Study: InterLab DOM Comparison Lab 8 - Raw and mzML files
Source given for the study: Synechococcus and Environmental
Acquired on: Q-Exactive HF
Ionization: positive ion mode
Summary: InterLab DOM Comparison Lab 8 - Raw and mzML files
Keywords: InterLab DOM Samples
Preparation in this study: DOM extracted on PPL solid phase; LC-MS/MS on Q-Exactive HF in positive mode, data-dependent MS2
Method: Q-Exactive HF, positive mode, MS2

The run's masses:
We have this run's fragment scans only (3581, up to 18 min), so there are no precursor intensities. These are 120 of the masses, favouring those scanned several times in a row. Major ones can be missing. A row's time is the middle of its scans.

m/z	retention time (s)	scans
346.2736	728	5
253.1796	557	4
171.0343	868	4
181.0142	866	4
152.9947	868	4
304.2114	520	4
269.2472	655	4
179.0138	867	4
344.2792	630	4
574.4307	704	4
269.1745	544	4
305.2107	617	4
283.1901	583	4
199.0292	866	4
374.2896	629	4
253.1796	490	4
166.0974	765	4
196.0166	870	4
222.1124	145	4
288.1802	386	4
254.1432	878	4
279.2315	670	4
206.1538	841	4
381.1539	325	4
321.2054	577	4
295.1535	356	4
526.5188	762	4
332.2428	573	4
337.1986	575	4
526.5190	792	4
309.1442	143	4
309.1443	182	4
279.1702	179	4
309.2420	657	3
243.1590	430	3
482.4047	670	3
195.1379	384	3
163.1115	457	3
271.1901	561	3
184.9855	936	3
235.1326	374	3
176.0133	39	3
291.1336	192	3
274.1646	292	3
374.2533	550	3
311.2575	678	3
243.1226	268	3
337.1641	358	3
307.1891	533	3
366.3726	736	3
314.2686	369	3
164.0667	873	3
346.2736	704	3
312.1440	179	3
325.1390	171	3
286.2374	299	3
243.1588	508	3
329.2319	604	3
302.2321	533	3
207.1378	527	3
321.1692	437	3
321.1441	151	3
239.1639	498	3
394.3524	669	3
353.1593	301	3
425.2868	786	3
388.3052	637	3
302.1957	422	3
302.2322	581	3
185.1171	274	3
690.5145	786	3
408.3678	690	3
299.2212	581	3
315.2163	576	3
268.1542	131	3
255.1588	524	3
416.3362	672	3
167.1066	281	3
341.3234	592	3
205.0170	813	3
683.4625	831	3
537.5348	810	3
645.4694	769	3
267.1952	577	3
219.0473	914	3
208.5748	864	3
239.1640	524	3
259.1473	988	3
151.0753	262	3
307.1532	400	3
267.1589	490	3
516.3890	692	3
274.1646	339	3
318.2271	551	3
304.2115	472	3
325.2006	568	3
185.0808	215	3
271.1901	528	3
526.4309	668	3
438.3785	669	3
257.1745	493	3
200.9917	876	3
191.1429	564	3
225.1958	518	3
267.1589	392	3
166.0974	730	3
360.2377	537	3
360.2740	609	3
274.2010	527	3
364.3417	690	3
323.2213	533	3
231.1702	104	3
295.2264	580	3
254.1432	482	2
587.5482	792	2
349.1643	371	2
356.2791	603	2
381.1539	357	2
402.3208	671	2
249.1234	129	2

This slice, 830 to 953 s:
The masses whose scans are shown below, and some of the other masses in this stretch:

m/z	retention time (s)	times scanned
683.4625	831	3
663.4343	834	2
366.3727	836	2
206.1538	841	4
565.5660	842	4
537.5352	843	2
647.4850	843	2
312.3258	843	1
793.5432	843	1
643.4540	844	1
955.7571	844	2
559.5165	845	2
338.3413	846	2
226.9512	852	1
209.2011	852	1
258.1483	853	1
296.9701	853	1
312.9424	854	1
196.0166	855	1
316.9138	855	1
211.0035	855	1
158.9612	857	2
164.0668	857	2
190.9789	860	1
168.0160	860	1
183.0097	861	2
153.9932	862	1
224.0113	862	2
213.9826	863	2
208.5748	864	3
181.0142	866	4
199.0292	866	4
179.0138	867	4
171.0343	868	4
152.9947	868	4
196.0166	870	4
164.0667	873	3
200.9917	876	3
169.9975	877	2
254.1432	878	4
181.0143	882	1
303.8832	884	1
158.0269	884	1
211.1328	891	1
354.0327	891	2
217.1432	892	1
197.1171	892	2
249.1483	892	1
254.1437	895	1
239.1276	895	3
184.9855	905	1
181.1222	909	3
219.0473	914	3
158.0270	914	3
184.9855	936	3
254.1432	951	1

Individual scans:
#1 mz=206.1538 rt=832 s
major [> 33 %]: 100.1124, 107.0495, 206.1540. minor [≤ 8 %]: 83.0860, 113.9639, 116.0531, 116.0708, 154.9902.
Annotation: Likely formula C13H19NO ([M+H]+, ion C13H20NO+). Class: Phenols.
Peak assignments:
206.1540 C13H20NO+ precursor
107.0495 C7H7O+
100.1124 C6H14N+
Candidates for C13H19NO [M+H]+, with the chance of each:
2-[(cyclohexylamino)methyl]phenol, Oc1ccccc1CNC1CCCCC1, p=0.46
other, p=0.54

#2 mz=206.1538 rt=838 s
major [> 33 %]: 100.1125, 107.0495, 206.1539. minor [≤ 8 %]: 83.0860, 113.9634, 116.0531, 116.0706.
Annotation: Likely formula C13H19NO ([M+H]+, ion C13H20NO+). Class: Phenols.
Peak assignments:
206.1539 C13H20NO+ precursor
107.0495 C7H7O+
100.1125 C6H14N+
Candidates for C13H19NO [M+H]+, with the chance of each:
2-[(cyclohexylamino)methyl]phenol, Oc1ccccc1CNC1CCCCC1, p=0.46
other, p=0.54

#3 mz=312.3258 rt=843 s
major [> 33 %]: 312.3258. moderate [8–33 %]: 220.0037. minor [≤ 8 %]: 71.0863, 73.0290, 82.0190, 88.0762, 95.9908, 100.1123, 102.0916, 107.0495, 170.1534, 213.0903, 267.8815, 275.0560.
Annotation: Ion formula probably C20H42NO+. A better scan would help confirm this.

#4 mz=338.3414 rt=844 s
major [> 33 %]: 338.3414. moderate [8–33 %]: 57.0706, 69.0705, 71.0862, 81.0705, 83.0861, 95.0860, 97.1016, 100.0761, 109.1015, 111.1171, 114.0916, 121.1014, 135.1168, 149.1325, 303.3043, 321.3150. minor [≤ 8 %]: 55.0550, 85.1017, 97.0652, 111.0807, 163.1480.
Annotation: Likely formula C22H43NO ([M+H]+, ion C22H44NO+). Class: Fatty Acyls.
Peak assignments:
338.3414 C22H44NO+ precursor
321.3150 C22H41O+
303.3043 C22H39+
163.1480 C12H19+
149.1325 C11H17+
135.1168 C10H15+
121.1014 C9H13+
114.0916 C6H12NO+
111.1171 C8H15+
111.0807 C7H11O+
109.1015 C8H13+
100.0761 C5H10NO+
97.1016 C7H13+
97.0652 C6H9O+
95.0860 C7H11+
85.1017 C6H13+
83.0861 C6H11+
81.0705 C6H9+
71.0862 C5H11+
69.0705 C5H9+
57.0706 C4H9+
55.0550 C4H7+

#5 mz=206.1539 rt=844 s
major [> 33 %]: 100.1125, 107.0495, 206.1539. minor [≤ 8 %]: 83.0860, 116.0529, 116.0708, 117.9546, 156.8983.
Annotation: Likely formula C13H19NO ([M+H]+, ion C13H20NO+). Class: Phenols.
Peak assignments:
206.1539 C13H20NO+ precursor
107.0495 C7H7O+
100.1125 C6H14N+
Candidates for C13H19NO [M+H]+, with the chance of each:
2-[(cyclohexylamino)methyl]phenol, Oc1ccccc1CNC1CCCCC1, p=0.46
other, p=0.54

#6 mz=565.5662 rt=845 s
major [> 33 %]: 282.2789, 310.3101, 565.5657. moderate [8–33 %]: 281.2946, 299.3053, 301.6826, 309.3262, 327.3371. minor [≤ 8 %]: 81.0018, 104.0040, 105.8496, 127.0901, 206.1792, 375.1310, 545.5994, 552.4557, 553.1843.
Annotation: [M+H]+ of C36H72N2O2; probably N-[2-(hexadecanoylamino)ethyl]octadecanamide, CCCCCCCCCCCCCCCCCC(=O)NCCNC(=O)CCCCCCCCCCCCCCC or a near isomer. Class: Fatty Acyls.
Peak assignments:
565.5657 C36H73N2O2+ precursor
327.3371 C20H43N2O+
310.3101 C20H40NO+
309.3262 C20H41N2+
299.3053 C18H39N2O+
282.2789 C18H36NO+
281.2946 C18H37N2+

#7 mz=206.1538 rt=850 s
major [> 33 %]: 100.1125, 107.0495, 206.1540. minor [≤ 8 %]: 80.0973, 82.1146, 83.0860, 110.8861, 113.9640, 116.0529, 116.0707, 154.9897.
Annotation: Likely formula C13H19NO ([M+H]+, ion C13H20NO+). Class: Phenols.
Peak assignments:
206.1540 C13H20NO+ precursor
107.0495 C7H7O+
100.1125 C6H14N+
Candidates for C13H19NO [M+H]+, with the chance of each:
2-[(cyclohexylamino)methyl]phenol, Oc1ccccc1CNC1CCCCC1, p=0.46
other, p=0.54

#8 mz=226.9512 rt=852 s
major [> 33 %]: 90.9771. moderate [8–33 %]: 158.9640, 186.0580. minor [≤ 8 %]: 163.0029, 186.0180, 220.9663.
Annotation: Likely salt cluster ion.

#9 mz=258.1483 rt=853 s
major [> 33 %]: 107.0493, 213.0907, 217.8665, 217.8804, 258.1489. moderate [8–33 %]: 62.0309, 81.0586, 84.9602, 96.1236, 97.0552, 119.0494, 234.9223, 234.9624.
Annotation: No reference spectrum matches. Formula: undetermined. Mass differences fit C2H7N to 213.0907. By mass alone: 107.0493 C7H7O+.

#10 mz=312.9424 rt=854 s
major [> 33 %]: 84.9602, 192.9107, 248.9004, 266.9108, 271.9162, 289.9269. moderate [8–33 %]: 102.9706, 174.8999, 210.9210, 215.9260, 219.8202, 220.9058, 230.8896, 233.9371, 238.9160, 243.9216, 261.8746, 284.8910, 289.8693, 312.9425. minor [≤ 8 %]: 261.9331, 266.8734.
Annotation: Likely inorganic or metal-containing ion.

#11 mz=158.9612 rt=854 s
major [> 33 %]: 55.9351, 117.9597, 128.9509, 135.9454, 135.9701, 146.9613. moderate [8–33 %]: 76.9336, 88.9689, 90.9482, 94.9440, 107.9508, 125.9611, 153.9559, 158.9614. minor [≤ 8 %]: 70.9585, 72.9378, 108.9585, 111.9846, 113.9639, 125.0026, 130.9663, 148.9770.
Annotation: Likely inorganic or metal-containing ion.

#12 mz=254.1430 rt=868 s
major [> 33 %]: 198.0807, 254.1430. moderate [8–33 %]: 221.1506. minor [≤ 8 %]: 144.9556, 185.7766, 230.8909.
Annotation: C11H19N5S, seen as [M+H]+; assigned to Irgarol, CSc1nc(NC2CC2)nc(NC(C)(C)C)n1.
Peak assignments:
254.1430 C11H20N5S+ precursor
198.0807 C7H12N5S+ from *Nc1nc(NC2CC2)nc(SC)n1
Candidates for C11H19N5S [M+H]+, with the chance of each:
Irgarol, CSc1nc(NC2CC2)nc(NC(C)(C)C)n1, p=0.98
other, p=0.02

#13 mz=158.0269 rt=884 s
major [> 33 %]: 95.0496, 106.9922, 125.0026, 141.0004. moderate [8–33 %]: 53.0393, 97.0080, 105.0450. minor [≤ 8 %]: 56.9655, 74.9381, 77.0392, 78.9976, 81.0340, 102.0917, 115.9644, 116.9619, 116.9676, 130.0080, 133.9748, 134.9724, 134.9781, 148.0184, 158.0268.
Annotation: Composition C6H8NO2S+; not identified further. Much of the strong signal is not assigned to this ion.

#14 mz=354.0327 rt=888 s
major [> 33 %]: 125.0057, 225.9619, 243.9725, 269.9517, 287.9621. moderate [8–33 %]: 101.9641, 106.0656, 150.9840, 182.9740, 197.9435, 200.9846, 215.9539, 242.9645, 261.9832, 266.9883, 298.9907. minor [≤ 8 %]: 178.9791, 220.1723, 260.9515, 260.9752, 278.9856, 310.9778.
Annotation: Likely inorganic or metal-containing ion.

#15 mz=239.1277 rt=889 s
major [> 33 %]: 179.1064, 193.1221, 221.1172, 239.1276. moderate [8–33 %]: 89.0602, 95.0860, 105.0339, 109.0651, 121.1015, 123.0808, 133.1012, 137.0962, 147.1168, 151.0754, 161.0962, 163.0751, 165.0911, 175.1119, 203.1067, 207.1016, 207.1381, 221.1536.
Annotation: Composition C13H19O4+; not identified further.
Peak assignments:
239.1276 C13H19O4+ precursor
221.1172 C13H17O3+
207.1016 C12H15O3+
203.1067 C13H15O2+
193.1221 C12H17O2+
179.1064 C11H15O2+
175.1119 C12H15O+
165.0911 C10H13O2+
163.0751 C10H11O2+
161.0962 C11H13O+
151.0754 C9H11O2+
147.1168 C11H15+
137.0962 C9H13O+
133.1012 C10H13+
123.0808 C8H11O+
121.1015 C9H13+
109.0651 C7H9O+
105.0339 C7H5O+
95.0860 C7H11+
89.0602 C4H9O2+

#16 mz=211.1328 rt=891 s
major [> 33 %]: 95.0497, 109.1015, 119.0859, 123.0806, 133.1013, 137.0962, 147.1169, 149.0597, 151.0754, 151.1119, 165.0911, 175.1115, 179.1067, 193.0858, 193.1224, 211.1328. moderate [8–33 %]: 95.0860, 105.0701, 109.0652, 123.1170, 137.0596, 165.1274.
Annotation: Likely formula C12H18O3 ([M+H]+, ion C12H19O3+).
Peak assignments:
211.1328 C12H19O3+ precursor
193.1224 C12H17O2+
179.1067 C11H15O2+
175.1115 C12H15O+
165.1274 C11H17O+
165.0911 C10H13O2+
151.1119 C10H15O+
151.0754 C9H11O2+
149.0597 C9H9O2+
147.1169 C11H15+
137.0962 C9H13O+
137.0596 C8H9O2+
133.1013 C10H13+
123.1170 C9H15+
123.0806 C8H11O+
119.0859 C9H11+
109.1015 C8H13+
109.0652 C7H9O+
105.0701 C8H9+
95.0860 C7H11+
95.0497 C6H7O+

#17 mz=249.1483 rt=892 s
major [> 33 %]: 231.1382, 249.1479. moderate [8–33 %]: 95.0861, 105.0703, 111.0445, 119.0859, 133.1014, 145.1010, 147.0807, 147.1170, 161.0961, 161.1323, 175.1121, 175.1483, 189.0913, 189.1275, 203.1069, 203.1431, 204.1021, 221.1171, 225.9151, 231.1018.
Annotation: Composition C15H21O3+; not identified further.
Peak assignments:
249.1479 C15H21O3+ precursor
231.1382 C15H19O2+
221.1171 C13H17O3+
203.1431 C14H19O+
203.1069 C13H15O2+
189.1275 C13H17O+
189.0913 C12H13O2+
175.1483 C13H19+
175.1121 C12H15O+
161.1323 C12H17+
161.0961 C11H13O+
147.1170 C11H15+
147.0807 C10H11O+
145.1010 C11H13+
133.1014 C10H13+
119.0859 C9H11+
111.0445 C6H7O2+
105.0703 C8H9+
95.0861 C7H11+

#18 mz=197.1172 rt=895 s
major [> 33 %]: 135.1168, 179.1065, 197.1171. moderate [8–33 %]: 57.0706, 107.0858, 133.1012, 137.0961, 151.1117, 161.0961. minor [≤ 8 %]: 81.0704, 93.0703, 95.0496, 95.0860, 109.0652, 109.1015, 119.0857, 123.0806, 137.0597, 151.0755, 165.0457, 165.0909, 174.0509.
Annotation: Loliolide, C11H16O3, [M+H]+, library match (level 2). SMILES C1(=O)C=C2C(C)(C)CC(O)CC2(C)O1 Isomers are not excluded. (Organoheterocyclic compounds / Benzofurans).
Peak assignments:
197.1171 C11H17O3+ precursor
179.1065 C11H15O2+
161.0961 C11H13O+
151.1117 C10H15O+
151.0755 C9H11O2+
137.0961 C9H13O+
137.0597 C8H9O2+
135.1168 C10H15+
133.1012 C10H13+
123.0806 C8H11O+
119.0857 C9H11+
109.1015 C8H13+
109.0652 C7H9O+
107.0858 C8H11+
95.0860 C7H11+
95.0496 C6H7O+
93.0703 C7H9+
81.0704 C6H9+

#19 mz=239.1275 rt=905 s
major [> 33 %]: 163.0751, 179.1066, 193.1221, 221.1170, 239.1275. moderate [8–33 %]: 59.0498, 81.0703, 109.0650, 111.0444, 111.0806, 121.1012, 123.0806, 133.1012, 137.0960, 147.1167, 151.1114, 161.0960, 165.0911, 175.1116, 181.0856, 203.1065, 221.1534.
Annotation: Likely formula C13H18O4 ([M+H]+, ion C13H19O4+).
Peak assignments:
239.1275 C13H19O4+ precursor
221.1170 C13H17O3+
203.1065 C13H15O2+
193.1221 C12H17O2+
181.0856 C10H13O3+
179.1066 C11H15O2+
175.1116 C12H15O+
165.0911 C10H13O2+
163.0751 C10H11O2+
161.0960 C11H13O+
151.1114 C10H15O+
147.1167 C11H15+
137.0960 C9H13O+
133.1012 C10H13+
123.0806 C8H11O+
121.1012 C9H13+
111.0806 C7H11O+
111.0444 C6H7O2+
109.0650 C7H9O+
81.0703 C6H9+
59.0498 C3H7O+

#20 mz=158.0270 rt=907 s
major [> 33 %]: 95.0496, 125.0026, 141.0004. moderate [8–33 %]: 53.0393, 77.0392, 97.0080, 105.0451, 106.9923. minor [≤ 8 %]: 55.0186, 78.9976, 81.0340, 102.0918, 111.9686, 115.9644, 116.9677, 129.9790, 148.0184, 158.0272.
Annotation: Composition C6H8NO2S+; not identified further. Class: Benzene and substituted derivatives.
Peak assignments:
158.0272 C6H8NO2S+ precursor
141.0004 C6H5O2S+
95.0496 C6H7O+
77.0392 C6H5+
53.0393 C4H5+

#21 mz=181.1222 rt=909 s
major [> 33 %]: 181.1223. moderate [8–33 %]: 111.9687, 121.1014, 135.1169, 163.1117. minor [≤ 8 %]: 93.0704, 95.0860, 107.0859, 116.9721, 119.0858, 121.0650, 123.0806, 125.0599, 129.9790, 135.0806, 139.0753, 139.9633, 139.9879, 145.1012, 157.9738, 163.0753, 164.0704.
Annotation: Composition C11H17O2+; not identified further.
Peak assignments:
181.1223 C11H17O2+ precursor
163.1117 C11H15O+
145.1012 C11H13+
139.0753 C8H11O2+
135.1169 C10H15+
135.0806 C9H11O+
125.0599 C7H9O2+
123.0806 C8H11O+
121.1014 C9H13+
121.0650 C8H9O+
119.0858 C9H11+
107.0859 C8H11+
95.0860 C7H11+
93.0704 C7H9+
Candidates for C11H16O2 [M+H]+, with the chance of each:
Dihydroactinidiolide, CC1(C)CCCC2(C)OC(=O)C=C12, p=0.35
other, p=0.65

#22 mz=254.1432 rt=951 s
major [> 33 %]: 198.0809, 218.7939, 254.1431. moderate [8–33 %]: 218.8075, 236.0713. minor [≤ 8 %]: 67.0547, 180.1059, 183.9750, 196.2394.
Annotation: Tentatively Irgarol, CSc1nc(NC2CC2)nc(NC(C)(C)C)n1 (C11H19N5S, [M+H]+).
Peak assignments:
254.1431 C11H20N5S+ precursor
198.0809 C7H12N5S+
67.0547 C5H7+
Candidates for C11H19N5S [M+H]+, with the chance of each:
Irgarol, CSc1nc(NC2CC2)nc(NC(C)(C)C)n1, p=0.69
other, p=0.31

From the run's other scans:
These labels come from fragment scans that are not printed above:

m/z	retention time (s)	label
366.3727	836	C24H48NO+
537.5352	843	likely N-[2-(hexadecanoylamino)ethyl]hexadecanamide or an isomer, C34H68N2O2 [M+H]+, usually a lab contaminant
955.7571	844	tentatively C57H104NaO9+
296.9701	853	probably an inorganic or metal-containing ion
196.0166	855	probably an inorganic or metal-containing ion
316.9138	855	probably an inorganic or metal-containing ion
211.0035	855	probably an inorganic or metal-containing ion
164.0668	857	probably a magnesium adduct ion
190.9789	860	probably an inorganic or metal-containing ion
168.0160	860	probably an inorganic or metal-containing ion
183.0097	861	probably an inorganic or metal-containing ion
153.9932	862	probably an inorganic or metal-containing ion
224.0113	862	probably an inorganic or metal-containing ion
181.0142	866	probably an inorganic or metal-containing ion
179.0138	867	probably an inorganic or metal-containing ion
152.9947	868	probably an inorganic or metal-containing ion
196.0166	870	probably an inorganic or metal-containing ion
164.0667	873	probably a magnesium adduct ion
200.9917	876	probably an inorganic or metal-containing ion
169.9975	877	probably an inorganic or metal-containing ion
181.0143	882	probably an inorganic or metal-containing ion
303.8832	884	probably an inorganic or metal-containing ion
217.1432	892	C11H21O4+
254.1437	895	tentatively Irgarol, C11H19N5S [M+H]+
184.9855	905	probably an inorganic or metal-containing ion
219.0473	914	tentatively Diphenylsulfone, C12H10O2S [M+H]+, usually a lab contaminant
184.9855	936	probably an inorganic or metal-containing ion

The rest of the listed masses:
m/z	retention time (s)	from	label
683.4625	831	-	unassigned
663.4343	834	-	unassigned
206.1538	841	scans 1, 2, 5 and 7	probably C13H19NO [M+H]+
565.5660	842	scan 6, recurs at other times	likely N-[2-(hexadecanoylamino)ethyl]octadecanamide or an isomer, C36H72N2O2 [M+H]+, usually a lab contaminant (perhaps background, or a peak's tail)
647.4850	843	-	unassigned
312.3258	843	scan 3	tentatively C20H42NO+
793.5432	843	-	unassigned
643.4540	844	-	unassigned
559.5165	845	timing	probably [M+Na]+ of the molecule that gives 537.5352 (likely N-[2-(hexadecanoylamino)ethyl]hexadecanamide or an isomer), usually a lab contaminant
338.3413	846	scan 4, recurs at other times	probably C22H43NO [M+H]+ (perhaps background, or a peak's tail)
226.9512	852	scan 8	probably a salt cluster ion
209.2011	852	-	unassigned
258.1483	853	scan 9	unassigned
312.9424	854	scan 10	probably an inorganic or metal-containing ion
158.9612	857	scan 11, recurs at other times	probably an inorganic or metal-containing ion (perhaps background, or a peak's tail)
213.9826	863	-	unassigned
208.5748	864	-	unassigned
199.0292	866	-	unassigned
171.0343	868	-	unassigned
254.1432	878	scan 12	Irgarol, C11H19N5S [M+H]+
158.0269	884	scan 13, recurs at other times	probably C6H8NO2S+ (the spectrum may be mixed) (perhaps background, or a peak's tail)
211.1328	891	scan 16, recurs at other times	probably C12H18O3 [M+H]+ (perhaps background, or a peak's tail)
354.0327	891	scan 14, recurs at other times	probably an inorganic or metal-containing ion (perhaps background, or a peak's tail)
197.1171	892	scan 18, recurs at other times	putatively Loliolide, C11H16O3 [M+H]+ (perhaps background, or a peak's tail)
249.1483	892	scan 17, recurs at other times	C15H21O3+ (perhaps background, or a peak's tail)
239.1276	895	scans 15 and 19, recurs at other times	probably C13H18O4 [M+H]+ (perhaps background, or a peak's tail)
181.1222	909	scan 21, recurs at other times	C11H17O2+ (perhaps background, or a peak's tail)
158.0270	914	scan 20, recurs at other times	C6H8NO2S+ (perhaps background, or a peak's tail)
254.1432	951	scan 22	tentatively Irgarol, C11H19N5S [M+H]+

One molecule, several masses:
- At 843 s, 2 masses probably come from one molecule, likely N-[2-(hexadecanoylamino)ethyl]hexadecanamide or an isomer (C34H68N2O2), usually a lab contaminant: 537.5352 [M+H]+ and 559.5165 [M+Na]+.